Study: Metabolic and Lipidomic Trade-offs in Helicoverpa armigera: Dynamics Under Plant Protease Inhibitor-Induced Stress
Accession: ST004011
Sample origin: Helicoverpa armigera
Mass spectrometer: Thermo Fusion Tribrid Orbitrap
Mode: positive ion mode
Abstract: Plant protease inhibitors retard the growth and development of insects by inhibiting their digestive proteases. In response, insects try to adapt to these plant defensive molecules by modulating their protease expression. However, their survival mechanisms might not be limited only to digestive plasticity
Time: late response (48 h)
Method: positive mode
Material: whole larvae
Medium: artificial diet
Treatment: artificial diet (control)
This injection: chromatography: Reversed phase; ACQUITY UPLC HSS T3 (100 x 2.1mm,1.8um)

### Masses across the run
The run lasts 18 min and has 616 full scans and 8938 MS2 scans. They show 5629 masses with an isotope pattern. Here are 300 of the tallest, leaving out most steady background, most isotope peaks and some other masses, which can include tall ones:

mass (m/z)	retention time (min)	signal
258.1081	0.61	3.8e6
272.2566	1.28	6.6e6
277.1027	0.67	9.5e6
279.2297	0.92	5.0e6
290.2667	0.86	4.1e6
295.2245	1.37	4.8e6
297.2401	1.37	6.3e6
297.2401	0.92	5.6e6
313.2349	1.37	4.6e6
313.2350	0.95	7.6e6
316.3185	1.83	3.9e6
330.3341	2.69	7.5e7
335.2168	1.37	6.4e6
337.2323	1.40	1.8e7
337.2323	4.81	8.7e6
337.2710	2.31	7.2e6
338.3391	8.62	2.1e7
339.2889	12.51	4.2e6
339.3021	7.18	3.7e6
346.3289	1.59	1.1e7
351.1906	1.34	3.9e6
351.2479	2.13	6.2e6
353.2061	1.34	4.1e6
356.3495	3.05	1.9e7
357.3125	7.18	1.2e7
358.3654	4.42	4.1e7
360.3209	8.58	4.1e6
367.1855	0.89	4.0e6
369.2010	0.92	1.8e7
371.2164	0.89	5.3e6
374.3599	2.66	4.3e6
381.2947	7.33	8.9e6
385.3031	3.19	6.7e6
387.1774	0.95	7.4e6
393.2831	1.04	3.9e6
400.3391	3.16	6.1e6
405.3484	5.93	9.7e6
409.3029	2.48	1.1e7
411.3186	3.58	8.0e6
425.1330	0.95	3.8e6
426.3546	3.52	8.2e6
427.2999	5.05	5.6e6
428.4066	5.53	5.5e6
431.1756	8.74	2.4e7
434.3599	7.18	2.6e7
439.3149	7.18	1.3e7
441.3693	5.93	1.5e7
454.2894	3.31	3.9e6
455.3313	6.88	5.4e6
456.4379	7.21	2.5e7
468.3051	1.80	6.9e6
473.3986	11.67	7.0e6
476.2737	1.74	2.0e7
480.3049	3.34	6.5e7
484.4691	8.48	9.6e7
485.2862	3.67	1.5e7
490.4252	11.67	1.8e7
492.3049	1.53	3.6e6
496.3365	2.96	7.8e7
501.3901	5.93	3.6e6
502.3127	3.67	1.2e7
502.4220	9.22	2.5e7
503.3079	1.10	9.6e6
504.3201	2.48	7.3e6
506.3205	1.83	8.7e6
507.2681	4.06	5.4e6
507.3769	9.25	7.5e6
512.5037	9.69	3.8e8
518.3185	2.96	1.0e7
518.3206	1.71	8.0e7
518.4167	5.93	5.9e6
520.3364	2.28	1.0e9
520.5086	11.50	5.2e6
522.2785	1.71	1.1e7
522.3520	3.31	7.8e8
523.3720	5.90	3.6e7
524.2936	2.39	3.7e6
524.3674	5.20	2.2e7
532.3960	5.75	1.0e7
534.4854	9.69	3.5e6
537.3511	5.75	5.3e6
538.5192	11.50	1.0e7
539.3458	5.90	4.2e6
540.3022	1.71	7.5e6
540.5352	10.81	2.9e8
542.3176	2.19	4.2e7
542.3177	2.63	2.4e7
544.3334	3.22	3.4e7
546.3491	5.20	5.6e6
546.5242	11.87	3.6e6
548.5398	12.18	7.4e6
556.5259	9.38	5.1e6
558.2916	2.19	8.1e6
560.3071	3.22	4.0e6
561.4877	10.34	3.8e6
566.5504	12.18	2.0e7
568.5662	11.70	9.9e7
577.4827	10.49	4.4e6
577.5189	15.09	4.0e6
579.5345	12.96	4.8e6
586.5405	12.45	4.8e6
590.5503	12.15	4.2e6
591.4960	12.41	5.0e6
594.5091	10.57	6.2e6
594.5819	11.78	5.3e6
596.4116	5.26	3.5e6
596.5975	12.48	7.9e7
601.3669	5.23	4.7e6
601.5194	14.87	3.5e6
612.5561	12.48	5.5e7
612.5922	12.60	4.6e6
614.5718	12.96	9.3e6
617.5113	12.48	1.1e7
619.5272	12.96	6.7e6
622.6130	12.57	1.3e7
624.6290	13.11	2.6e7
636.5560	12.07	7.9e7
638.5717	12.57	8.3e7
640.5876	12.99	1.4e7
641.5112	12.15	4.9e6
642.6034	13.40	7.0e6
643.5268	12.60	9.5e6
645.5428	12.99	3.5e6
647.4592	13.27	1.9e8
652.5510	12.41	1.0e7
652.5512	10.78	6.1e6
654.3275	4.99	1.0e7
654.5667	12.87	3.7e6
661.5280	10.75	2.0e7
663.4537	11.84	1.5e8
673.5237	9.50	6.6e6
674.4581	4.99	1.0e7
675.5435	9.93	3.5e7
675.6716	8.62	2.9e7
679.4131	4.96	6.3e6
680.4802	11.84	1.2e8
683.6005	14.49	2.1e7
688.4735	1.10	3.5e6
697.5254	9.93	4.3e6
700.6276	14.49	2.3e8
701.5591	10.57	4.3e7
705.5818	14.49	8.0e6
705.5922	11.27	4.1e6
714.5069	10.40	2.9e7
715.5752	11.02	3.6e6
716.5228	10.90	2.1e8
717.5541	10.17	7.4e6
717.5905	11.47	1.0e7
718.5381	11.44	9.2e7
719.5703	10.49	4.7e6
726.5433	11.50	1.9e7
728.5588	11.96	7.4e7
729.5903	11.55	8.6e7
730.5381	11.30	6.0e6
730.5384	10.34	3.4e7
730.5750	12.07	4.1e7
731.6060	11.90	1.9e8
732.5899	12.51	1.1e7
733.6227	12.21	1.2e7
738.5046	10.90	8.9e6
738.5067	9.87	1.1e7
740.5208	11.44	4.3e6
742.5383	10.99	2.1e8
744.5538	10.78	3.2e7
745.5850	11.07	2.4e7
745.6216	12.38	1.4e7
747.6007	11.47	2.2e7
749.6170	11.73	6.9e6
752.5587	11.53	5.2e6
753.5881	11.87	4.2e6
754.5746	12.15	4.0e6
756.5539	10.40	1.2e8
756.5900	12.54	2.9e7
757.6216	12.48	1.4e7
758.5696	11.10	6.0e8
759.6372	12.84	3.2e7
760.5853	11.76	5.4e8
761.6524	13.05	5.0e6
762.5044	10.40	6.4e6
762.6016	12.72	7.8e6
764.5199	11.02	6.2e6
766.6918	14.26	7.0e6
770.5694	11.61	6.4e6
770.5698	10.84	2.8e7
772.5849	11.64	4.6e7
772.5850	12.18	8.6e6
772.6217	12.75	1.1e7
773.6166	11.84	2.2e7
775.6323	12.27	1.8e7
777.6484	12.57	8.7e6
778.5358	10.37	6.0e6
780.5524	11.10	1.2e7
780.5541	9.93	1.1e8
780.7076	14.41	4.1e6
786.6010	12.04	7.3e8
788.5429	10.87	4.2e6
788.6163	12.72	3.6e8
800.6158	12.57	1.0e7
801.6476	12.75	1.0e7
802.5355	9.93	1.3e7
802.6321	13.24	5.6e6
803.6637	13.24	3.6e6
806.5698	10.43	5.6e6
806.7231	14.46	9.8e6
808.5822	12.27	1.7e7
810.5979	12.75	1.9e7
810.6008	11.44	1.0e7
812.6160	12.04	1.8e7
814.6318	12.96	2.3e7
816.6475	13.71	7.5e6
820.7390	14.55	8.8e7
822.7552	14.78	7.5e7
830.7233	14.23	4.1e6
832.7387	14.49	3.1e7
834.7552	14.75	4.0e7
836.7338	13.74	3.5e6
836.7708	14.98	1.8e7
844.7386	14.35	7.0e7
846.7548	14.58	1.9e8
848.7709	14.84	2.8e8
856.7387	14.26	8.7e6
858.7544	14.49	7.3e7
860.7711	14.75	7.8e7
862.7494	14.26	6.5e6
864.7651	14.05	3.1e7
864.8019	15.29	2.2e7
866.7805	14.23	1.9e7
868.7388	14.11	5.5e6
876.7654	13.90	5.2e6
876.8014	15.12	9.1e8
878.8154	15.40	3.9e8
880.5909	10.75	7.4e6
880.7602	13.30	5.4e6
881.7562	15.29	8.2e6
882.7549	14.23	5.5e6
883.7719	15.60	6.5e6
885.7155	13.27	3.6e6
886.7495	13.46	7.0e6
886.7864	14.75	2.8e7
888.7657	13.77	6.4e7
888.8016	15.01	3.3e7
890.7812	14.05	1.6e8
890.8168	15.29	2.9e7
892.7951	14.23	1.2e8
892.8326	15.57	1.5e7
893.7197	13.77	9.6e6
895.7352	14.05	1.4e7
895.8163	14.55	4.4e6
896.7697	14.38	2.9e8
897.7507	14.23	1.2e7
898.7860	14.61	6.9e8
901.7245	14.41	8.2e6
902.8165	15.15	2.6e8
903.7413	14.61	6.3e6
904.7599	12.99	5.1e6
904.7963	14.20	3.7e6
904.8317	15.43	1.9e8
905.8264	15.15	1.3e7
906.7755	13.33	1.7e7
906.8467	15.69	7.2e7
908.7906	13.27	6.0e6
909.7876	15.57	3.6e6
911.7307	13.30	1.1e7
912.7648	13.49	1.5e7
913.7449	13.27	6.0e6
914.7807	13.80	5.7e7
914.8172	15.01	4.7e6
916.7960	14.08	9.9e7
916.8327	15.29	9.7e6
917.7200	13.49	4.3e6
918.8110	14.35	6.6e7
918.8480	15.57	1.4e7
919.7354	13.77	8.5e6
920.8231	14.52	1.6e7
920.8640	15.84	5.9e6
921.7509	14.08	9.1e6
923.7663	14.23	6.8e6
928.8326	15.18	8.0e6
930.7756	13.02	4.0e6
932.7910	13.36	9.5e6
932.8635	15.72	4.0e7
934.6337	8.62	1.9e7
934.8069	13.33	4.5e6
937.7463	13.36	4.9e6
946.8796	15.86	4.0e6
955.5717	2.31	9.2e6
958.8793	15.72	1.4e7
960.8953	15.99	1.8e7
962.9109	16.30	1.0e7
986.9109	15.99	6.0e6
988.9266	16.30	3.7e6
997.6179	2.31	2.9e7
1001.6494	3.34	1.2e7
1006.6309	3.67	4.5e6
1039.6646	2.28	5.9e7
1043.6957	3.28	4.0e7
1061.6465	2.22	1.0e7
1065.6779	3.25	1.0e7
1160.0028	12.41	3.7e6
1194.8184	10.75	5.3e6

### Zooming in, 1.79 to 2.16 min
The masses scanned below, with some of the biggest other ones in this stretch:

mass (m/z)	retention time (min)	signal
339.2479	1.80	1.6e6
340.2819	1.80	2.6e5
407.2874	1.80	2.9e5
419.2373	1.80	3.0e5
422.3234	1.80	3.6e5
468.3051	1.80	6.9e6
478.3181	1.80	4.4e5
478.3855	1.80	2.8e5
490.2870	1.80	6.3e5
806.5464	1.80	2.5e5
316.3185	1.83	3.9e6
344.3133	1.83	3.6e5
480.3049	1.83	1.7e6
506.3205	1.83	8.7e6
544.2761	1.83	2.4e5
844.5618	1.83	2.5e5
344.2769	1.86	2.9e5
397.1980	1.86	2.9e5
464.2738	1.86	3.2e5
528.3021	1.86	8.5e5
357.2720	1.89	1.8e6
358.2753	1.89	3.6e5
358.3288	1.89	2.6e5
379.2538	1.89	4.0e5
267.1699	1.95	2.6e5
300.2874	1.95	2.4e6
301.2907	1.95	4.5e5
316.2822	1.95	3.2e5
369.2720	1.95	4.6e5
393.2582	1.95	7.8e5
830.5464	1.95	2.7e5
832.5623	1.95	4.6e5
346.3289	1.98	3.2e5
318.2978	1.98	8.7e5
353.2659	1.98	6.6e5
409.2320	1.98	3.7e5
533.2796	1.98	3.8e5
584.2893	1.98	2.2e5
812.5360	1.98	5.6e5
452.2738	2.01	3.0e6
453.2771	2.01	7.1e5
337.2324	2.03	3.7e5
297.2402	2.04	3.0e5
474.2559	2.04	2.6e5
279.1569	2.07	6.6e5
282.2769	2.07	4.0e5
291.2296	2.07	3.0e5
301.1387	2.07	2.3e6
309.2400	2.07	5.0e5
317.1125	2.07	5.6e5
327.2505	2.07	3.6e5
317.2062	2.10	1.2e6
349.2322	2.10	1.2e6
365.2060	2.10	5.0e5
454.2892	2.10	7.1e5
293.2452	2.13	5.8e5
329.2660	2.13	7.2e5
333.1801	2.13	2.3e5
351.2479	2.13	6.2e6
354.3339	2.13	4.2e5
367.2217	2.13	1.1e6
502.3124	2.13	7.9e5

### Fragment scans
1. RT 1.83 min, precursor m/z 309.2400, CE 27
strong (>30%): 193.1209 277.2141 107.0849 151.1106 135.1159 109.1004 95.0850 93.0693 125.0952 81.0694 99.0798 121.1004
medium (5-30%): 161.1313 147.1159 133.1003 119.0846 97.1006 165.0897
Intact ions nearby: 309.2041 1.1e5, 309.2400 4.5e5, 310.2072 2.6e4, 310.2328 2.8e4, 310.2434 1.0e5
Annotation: Composition C19H33O3+; not identified further. Estimated probability 1.00. Likely class: Fatty Acyls.
Peak assignments: 277.2141 C18H29O2+ loss of CH4O; 193.1209 C12H17O2+; 165.0897 C10H13O2+; 161.1313 C12H17+; 151.1106 C10H15O+; 147.1159 C11H15+; 135.1159 C10H15+; 133.1003 C10H13+; 125.0952 C8H13O+; 121.1004 C9H13+; 119.0846 C9H11+; 109.1004 C8H13+; 107.0849 C8H11+; 99.0798 C6H11O+; 97.1006 C7H13+; 95.0850 C7H11+; 93.0693 C7H9+; 81.0694 C6H9+

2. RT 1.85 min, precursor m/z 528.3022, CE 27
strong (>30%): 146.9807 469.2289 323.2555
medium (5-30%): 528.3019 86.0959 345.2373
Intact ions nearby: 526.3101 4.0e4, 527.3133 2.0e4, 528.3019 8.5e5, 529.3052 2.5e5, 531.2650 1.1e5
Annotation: Neutral losses: C3H9N to 469.2289. Formula candidates: C25H48NNaO7P+ 0.53. If right, neutral C25H48NO7P, [M+Na]+. If C25H48NNaO7P+: assigned product ions: 469.2289 C22H39NaO7P+, 146.9807 C2H5NaO4P+, 86.0959 C5H12N+. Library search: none.

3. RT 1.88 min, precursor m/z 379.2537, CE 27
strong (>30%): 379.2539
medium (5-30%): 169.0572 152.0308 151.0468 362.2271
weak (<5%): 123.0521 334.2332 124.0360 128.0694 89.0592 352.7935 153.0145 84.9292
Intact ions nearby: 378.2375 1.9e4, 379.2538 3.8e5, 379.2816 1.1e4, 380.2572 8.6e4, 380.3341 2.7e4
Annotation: Tentatively Gln-C14:0, CCCCCCCCCCCCCC(=O)NC(CCC(N)=O)C(=O)O or a related isomer (C19H36N2O4, [M+Na]+). Estimated probability 0.56.
Possible structures for C19H36N2O4 [M+Na]+ (probability): 0.18 Gln-C14:0, CCCCCCCCCCCCCC(=O)NC(CCC(N)=O)C(=O)O; 0.82 none of these
Peak assignments: 379.2539 C19H36N2NaO4+ precursor; 362.2271 C19H33NNaO4+ loss of NH3; 334.2332 C18H33NNaO3+ loss of CH3NO; 169.0572 C5H10N2NaO3+; 152.0308 C5H7NNaO3+; 151.0468 C5H8N2NaO2+; 128.0694 C6H10NO2+; 124.0360 C4H7NNaO2+; 123.0521 C4H8N2NaO+

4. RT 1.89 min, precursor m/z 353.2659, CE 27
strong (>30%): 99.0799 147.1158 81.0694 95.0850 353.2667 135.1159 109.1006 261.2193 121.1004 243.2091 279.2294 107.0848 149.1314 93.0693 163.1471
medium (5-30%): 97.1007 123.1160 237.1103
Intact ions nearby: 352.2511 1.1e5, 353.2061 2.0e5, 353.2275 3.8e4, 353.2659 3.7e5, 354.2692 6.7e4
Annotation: Likely formula C21H38O5 ([M+H-H2O]+, ion C21H37O4+). Estimated probability 0.73.
Peak assignments: 353.2667 C21H37O4+ precursor; 279.2294 C18H31O2+ loss of C3H6O2; 261.2193 C18H29O+ loss of C3H8O3; 243.2091 C18H27+; 163.1471 C12H19+; 149.1314 C11H17+; 147.1158 C11H15+; 135.1159 C10H15+; 123.1160 C9H15+; 121.1004 C9H13+; 109.1006 C8H13+; 107.0848 C8H11+; 99.0799 C6H11O+; 97.1007 C7H13+; 95.0850 C7H11+; 93.0693 C7H9+; 81.0694 C6H9+

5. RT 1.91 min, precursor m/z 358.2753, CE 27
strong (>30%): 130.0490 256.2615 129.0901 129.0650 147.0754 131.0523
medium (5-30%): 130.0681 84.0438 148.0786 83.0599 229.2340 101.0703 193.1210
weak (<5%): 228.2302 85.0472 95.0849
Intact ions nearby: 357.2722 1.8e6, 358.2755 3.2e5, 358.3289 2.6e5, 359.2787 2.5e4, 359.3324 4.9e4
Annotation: Tentatively Gln-C14:0, CCCCCCCCCCCCCC(=O)NC(CCC(N)=O)C(=O)O or a related isomer (C19H36N2O4, [M+H]+). The selected precursor is its M+1 isotope peak. Estimated probability 0.50.

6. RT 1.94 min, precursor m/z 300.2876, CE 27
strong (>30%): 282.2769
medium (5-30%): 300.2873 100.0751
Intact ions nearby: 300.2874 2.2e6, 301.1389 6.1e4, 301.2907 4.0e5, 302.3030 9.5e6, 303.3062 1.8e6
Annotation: A weak lead: SPB 18:1;O2, C18H37NO2, [M+H]+. Estimated probability 0.59.
Peak assignments: 300.2873 C18H38NO2+ precursor; 282.2769 C18H36NO+ loss of H2O; 100.0751 C5H10NO+

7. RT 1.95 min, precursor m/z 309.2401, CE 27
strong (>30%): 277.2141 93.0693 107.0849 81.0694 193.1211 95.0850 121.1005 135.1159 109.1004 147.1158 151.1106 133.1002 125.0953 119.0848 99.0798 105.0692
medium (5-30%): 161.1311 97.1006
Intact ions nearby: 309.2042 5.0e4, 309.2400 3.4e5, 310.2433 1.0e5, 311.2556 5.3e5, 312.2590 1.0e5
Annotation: Composition C19H33O3+; not identified further. Estimated probability 1.00. Likely class: Fatty Acyls.
Peak assignments: 277.2141 C18H29O2+ loss of CH4O; 193.1211 C12H17O2+; 161.1311 C12H17+; 151.1106 C10H15O+; 147.1158 C11H15+; 135.1159 C10H15+; 133.1002 C10H13+; 125.0953 C8H13O+; 121.1005 C9H13+; 119.0848 C9H11+; 109.1004 C8H13+; 107.0849 C8H11+; 105.0692 C8H9+; 99.0798 C6H11O+; 97.1006 C7H13+; 95.0850 C7H11+; 93.0693 C7H9+; 81.0694 C6H9+

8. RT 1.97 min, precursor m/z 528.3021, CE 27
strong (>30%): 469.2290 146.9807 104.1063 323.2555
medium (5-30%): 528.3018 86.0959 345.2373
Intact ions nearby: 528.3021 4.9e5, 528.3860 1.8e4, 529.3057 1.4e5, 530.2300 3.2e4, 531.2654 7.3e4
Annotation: A weak lead: LPC 17:2, C25H48NO7P, [M+Na]+. Another ion of the same compound would help confirm this. Estimated probability 0.75.
Peak assignments: 528.3018 C25H48NNaO7P+ precursor; 469.2290 C22H39NaO7P+ loss of C3H9N; 146.9807 C2H5NaO4P+; 104.1063 C5H14NO+; 86.0959 C5H12N+

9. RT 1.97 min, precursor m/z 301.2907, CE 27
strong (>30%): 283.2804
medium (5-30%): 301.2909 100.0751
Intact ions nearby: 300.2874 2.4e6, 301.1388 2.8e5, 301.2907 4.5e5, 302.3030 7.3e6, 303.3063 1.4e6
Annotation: Tentative composition C18H38NO2+. The selected precursor is its M+1 isotope peak.

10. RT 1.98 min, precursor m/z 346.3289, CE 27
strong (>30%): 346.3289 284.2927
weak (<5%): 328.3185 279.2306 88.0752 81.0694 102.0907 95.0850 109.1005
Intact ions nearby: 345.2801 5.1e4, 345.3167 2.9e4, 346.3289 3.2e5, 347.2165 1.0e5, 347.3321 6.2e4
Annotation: Tentatively 2-[2-(2-hydroxyethoxy)ethyl-tetradecylamino]ethanol, CCCCCCCCCCCCCCN(CCO)CCOCCO or a related isomer (C20H43NO3, [M+H]+). Estimated probability 0.63. Likely class: Organonitrogen compounds.
Peak assignments: 346.3289 C20H44NO3+ precursor; 328.3185 C20H42NO2+ loss of H2O; 284.2927 C18H38NO+ loss of C2H6O2; 88.0752 C4H10NO+; 81.0694 C6H9+

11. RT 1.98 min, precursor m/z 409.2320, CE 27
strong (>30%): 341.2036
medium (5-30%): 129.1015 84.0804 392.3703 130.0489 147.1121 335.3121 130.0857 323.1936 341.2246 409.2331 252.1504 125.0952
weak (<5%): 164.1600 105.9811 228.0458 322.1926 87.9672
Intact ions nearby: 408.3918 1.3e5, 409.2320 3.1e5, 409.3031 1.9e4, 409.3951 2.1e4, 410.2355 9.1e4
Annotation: By mass alone: 130.0489 C5H8NO3+, 84.0804 C5H10N+. Commonly read as 84.0804 (lysine or pipecolate immonium), though other structures fit. No confident formula. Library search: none.

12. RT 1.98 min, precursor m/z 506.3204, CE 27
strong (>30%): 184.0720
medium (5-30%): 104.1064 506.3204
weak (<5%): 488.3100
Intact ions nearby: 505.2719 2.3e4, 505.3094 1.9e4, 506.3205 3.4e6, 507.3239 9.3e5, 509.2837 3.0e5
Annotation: Appears at about the same time as scan 8, and together they fit one molecule, C25H48NO7P, as [M+Na]+ there and [M+H]+ here. A weak lead: LPC 17:2, C25H48NO7P, [M+H]+. A better scan would help confirm this. Estimated probability 0.92.
Peak assignments: 506.3204 C25H49NO7P+ precursor; 488.3100 C25H47NO6P+ loss of H2O; 184.0720 C5H15NO4P+; 104.1064 C5H14NO+

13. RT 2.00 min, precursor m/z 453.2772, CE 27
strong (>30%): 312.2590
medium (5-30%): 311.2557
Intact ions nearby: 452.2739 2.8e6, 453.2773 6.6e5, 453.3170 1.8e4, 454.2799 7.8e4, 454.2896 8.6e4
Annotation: Composition C21H43NO7P+; not identified further. The selected precursor is its M+1 isotope peak.

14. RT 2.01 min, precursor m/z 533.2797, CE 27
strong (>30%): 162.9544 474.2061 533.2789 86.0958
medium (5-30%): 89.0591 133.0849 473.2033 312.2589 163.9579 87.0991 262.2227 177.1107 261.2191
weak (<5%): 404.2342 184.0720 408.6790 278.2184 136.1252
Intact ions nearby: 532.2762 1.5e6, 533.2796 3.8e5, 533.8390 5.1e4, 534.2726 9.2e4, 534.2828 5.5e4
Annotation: Neutral losses: C3H9N to 474.2061. By mass alone: 89.0591 C4H9O2+, 86.0958 C5H12N+. Commonly read as 89.0591 (polyethylene glycol unit), though other structures fit. No confident formula. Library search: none.

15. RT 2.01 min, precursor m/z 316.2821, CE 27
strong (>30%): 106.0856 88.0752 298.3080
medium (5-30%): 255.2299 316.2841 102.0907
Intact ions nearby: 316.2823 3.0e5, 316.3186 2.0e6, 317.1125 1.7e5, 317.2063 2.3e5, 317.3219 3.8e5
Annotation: Likely formula C18H37NO3 ([M+H]+, ion C18H38NO3+). Estimated probability 0.77. Likely class: Fatty Acyls. The spectrum may be mixed.
Possible structures for C18H37NO3 [M+H]+ (probability): 0.50 N,N-bis(2-hydroxyethyl)tetradecanamide, CCCCCCCCCCCCCC(=O)N(CCO)CCO; 0.50 none of these
Peak assignments: 316.2841 C18H38NO3+ precursor; 255.2299 C16H31O2+ loss of C2H7NO; 106.0856 C4H12NO2+; 102.0907 C5H12NO+; 88.0752 C4H10NO+

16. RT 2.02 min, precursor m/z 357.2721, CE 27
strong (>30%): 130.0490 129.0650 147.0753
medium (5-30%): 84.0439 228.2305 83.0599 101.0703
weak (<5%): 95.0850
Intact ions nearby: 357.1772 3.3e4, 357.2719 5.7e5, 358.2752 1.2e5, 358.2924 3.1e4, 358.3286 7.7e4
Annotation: Appears at about the same time as scan 3, and together they fit one molecule, C19H36N2O4, as [M+Na]+ there and [M+H]+ here. [M+H]+, C19H36N2O4, C(CCCC)CCCCCCCCC(=O)NC(CCC(N)=O)C(=O)O, Gln-C14:0 [level 2] Branching and double-bond position are not determined by this spectrum.
Peak assignments: 228.2305 C14H30NO+; 147.0753 C5H11N2O3+; 130.0490 C5H8NO3+; 129.0650 C5H9N2O2+; 101.0703 C4H9N2O+; 95.0850 C7H11+; 84.0439 C4H6NO+; 83.0599 C4H7N2+

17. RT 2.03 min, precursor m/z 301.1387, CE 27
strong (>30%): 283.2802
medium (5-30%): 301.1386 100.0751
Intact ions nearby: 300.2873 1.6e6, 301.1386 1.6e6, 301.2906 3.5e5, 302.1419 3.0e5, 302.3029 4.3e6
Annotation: Tentative composition C16H22NaO4+. Another ion of the same compound would help confirm this. Much of the strong signal is not assigned to this ion.

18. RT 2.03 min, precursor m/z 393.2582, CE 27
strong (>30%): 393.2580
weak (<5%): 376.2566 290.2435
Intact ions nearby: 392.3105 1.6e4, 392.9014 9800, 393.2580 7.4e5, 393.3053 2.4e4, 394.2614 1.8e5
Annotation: A weak lead: MG 18:2;O, C21H38O5, [M+Na]+. Another ion of the same compound would help confirm this. Estimated probability 0.53.

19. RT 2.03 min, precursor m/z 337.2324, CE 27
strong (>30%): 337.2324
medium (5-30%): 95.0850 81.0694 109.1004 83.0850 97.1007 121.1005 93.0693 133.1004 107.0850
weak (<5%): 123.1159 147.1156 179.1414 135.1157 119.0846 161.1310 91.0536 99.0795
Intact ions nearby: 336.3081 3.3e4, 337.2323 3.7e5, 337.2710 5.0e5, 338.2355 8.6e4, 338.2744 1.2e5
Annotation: By mass alone: 133.1004 C10H13+, 123.1159 C9H15+, 121.1005 C9H13+, 119.0846 C9H11+, 109.1004 C8H13+, 107.0850 C8H11+, 97.1007 C7H13+, 95.0850 C7H11+, 93.0693 C7H9+, 91.0536 C7H7+, 83.0850 C6H11+, 81.0694 C6H9+. No confident formula. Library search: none. The spectrum may be mixed.

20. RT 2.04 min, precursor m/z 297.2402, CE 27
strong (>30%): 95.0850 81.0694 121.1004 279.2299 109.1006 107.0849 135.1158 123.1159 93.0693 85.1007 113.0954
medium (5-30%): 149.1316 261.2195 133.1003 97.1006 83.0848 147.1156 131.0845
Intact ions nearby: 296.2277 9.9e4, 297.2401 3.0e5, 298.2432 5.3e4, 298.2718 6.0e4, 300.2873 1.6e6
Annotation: Composition C18H33O3+; not identified further. Estimated probability 1.00.
Peak assignments: 279.2299 C18H31O2+ loss of H2O; 261.2195 C18H29O+ loss of 2 H2O; 149.1316 C11H17+; 147.1156 C11H15+; 135.1158 C10H15+; 133.1003 C10H13+; 131.0845 C10H11+; 123.1159 C9H15+; 121.1004 C9H13+; 113.0954 C7H13O+; 109.1006 C8H13+; 107.0849 C8H11+; 97.1006 C7H13+; 95.0850 C7H11+; 93.0693 C7H9+; 85.1007 C6H13+; 83.0848 C6H11+; 81.0694 C6H9+

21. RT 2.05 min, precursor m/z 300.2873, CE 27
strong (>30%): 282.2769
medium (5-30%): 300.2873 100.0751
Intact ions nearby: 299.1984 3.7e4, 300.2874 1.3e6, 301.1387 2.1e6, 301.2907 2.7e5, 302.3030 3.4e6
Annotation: A weak lead: SPB 18:1;O2, C18H37NO2, [M+H]+. Estimated probability 0.59.
Peak assignments: 300.2873 C18H38NO2+ precursor; 282.2769 C18H36NO+ loss of H2O; 100.0751 C5H10NO+

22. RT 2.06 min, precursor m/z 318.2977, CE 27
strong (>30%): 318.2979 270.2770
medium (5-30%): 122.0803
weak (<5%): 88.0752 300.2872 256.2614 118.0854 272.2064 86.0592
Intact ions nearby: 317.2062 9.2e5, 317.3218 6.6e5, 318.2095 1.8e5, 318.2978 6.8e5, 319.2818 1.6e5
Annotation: Composition C18H40NO3+; not identified further. Estimated probability 0.99.
Possible structures for C18H39NO3 [M+H]+ (probability): 0.27 N,N-bis(2-hydroxyethyl)tetradecan-1-amine oxide, CCCCCCCCCCCCCC[N+]([O-])(CCO)CCO; 0.73 none of these
Peak assignments: 318.2979 C18H40NO3+ precursor; 300.2872 C18H38NO2+ loss of H2O; 270.2770 C17H36NO+ loss of CH4O2; 256.2614 C16H34NO+ loss of C2H6O2; 122.0803 C4H12NO3+; 118.0854 C5H12NO2+; 88.0752 C4H10NO+

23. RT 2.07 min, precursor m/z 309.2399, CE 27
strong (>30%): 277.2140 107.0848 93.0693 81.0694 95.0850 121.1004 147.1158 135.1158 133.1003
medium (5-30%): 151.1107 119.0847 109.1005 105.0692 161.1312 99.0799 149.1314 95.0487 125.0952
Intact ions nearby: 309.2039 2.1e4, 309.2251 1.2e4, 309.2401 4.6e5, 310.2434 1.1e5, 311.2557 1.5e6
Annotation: Composition C19H33O3+; not identified further. Estimated probability 1.00. Likely class: Fatty Acyls.
Peak assignments: 277.2140 C18H29O2+ loss of CH4O; 161.1312 C12H17+; 151.1107 C10H15O+; 149.1314 C11H17+; 147.1158 C11H15+; 135.1158 C10H15+; 133.1003 C10H13+; 125.0952 C8H13O+; 121.1004 C9H13+; 119.0847 C9H11+; 109.1005 C8H13+; 107.0848 C8H11+; 105.0692 C8H9+; 99.0799 C6H11O+; 95.0850 C7H11+; 95.0487 C6H7O+; 93.0693 C7H9+; 81.0694 C6H9+

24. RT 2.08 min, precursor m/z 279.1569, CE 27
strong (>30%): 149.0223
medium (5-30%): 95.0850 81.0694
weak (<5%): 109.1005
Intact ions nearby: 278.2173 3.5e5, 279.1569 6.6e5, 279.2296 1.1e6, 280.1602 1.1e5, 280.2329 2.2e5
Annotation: Elutes with scan 17, and together they fit one molecule, C16H22O4, as [M+Na]+ there and [M+H]+ here. So this ion is probably C16H23O4+.
Peak assignments: 149.0223 C8H5O3+; 95.0850 C7H11+; 81.0694 C6H9+

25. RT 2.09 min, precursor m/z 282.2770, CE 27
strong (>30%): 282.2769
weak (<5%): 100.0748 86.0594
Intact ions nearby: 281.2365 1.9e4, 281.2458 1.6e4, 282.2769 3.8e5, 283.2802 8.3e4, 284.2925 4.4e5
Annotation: Composition C18H36NO+; not identified further. Estimated probability 0.99.
Peak assignments: 282.2769 C18H36NO+ precursor; 100.0748 C5H10NO+; 86.0594 C4H8NO+

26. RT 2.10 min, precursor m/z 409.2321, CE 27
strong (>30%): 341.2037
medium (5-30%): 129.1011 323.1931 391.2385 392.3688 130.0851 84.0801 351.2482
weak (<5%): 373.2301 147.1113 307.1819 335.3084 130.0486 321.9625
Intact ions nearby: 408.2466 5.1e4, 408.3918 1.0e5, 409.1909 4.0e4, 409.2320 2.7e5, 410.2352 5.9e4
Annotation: Elutes with scan 18, and the two masses fit one molecule, C21H38O5, as [M+Na]+ there and [M+K]+ here. From this scan alone: By mass alone: 84.0801 C5H10N+. Formula candidates: C21H33N2O6+ 0.15. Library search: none.

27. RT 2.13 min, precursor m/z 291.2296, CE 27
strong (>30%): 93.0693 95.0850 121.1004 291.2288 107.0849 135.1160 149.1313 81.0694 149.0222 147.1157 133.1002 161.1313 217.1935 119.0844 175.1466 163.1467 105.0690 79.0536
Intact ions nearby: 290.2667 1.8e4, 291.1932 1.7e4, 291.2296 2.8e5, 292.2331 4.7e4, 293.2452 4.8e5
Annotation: Composition C19H31O2+; not identified further. Estimated probability 1.00. Likely class: Fatty Acyls.
Peak assignments: 291.2288 C19H31O2+ precursor; 217.1935 C16H25+ loss of C3H6O2; 175.1466 C13H19+; 163.1467 C12H19+; 161.1313 C12H17+; 149.1313 C11H17+; 147.1157 C11H15+; 135.1160 C10H15+; 133.1002 C10H13+; 121.1004 C9H13+; 119.0844 C9H11+; 107.0849 C8H11+; 105.0690 C8H9+; 95.0850 C7H11+; 93.0693 C7H9+; 81.0694 C6H9+; 79.0536 C6H7+

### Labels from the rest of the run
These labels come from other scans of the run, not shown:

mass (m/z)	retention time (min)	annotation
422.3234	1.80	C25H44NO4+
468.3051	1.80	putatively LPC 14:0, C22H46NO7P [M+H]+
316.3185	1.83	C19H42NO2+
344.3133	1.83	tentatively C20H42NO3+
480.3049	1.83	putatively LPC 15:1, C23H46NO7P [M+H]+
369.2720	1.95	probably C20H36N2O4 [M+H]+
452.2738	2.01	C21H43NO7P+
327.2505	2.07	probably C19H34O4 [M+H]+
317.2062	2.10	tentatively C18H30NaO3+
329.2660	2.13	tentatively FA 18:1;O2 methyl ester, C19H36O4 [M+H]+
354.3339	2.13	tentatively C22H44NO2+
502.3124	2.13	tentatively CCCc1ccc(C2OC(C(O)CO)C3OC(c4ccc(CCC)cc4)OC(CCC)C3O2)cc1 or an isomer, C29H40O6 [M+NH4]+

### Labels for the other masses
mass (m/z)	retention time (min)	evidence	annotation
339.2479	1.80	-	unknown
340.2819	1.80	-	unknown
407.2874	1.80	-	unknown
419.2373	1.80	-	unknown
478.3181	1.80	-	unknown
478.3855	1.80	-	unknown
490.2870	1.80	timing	probably [M+Na]+ of the molecule that gives 468.3051 (putatively LPC 14:0)
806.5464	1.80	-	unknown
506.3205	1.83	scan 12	tentatively LPC 17:2, C25H48NO7P [M+H]+
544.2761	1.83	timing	probably [M+K]+ of the molecule that gives 506.3205 (tentatively LPC 17:2)
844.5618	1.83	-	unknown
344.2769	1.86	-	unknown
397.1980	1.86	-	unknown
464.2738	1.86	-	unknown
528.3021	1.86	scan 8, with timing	probably [M+Na]+ of the molecule that gives 506.3205 (tentatively LPC 17:2)
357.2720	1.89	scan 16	putatively Gln-C14:0 or an isomer, C19H36N2O4 [M+H]+
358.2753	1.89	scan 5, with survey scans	probably an isotope peak of 357.2720
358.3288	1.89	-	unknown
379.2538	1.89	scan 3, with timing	probably [M+Na]+ of the molecule that gives 357.2720 (putatively Gln-C14:0 or an isomer)
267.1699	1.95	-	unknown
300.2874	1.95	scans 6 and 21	tentatively SPB 18:1;O2, C18H37NO2 [M+H]+
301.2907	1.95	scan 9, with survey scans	probably an isotope peak of 300.2874
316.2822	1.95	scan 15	probably C18H37NO3 [M+H]+ (the spectrum may be mixed)
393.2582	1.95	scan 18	tentatively MG 18:2;O, C21H38O5 [M+Na]+
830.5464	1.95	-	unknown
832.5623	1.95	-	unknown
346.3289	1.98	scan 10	tentatively 2-[2-(2-hydroxyethoxy)ethyl-tetradecylamino]ethanol or an isomer, C20H43NO3 [M+H]+, usually a lab contaminant
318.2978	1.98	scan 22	C18H40NO3+
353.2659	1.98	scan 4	probably C21H38O5 [M+H-H2O]+
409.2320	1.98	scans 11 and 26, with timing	probably [M+K]+ of the molecule that gives 393.2582 (tentatively MG 18:2;O)
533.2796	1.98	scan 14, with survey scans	probably an isotope peak of 532.2762
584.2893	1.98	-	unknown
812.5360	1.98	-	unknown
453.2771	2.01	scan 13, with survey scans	probably an isotope peak of 452.2738
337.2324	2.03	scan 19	unknown
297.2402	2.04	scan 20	C18H33O3+
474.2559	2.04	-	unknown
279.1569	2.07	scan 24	probably C16H22O4 [M+H]+ (the spectrum may be mixed)
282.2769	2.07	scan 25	C18H36NO+
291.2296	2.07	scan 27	C19H31O2+
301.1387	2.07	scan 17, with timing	probably [M+Na]+ of the molecule that gives 279.1569 (C16H22O4)
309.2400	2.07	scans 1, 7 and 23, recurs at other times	C19H33O3+ (perhaps background, or a peak's tail)
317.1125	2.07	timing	probably [M+K]+ of the molecule that gives 279.1569 (C16H22O4)
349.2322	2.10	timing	probably [M+Na]+ of the molecule that gives 327.2505 (C19H34O4)
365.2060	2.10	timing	probably [M+K]+ of the molecule that gives 327.2505 (C19H34O4)
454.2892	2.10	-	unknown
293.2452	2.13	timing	probably [M+H-2H2O]+ of the molecule that gives 329.2660 (tentatively FA 18:1;O2 methyl ester)
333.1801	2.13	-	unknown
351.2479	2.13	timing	probably [M+Na]+ of the molecule that gives 329.2660 (tentatively FA 18:1;O2 methyl ester)
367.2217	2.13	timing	probably [M+K]+ of the molecule that gives 329.2660 (tentatively FA 18:1;O2 methyl ester)

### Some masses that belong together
- At 1.80 min, 2 masses probably come from one molecule, putatively LPC 14:0 (C22H46NO7P): 468.3051 [M+H]+ and 490.2870 [M+Na]+.
- At 1.83 min, 3 masses probably come from one molecule, tentatively LPC 17:2 (C25H48NO7P): 506.3205 [M+H]+, 528.3021 [M+Na]+ and 544.2761 [M+K]+.
- At 1.89 min, 2 masses probably come from one molecule, putatively Gln-C14:0 or an isomer (C19H36N2O4): 357.2720 [M+H]+ and 379.2538 [M+Na]+.
- At 1.95 min, 2 masses probably come from one molecule, tentatively MG 18:2;O (C21H38O5): 393.2582 [M+Na]+ and 409.2320 [M+K]+.
- At 2.07 min, 3 masses probably come from one molecule, C16H22O4: 279.1569 [M+H]+, 301.1387 [M+Na]+ and 317.1125 [M+K]+.
- At 2.07 min, 3 masses probably come from one molecule, C19H34O4: 327.2505 [M+H]+, 349.2322 [M+Na]+ and 365.2060 [M+K]+.
- At 2.13 min, 4 masses probably come from one molecule, tentatively FA 18:1;O2 methyl ester (C19H36O4): 329.2660 [M+H]+, 351.2479 [M+Na]+, 367.2217 [M+K]+ and 293.2452 [M+H-2H2O]+.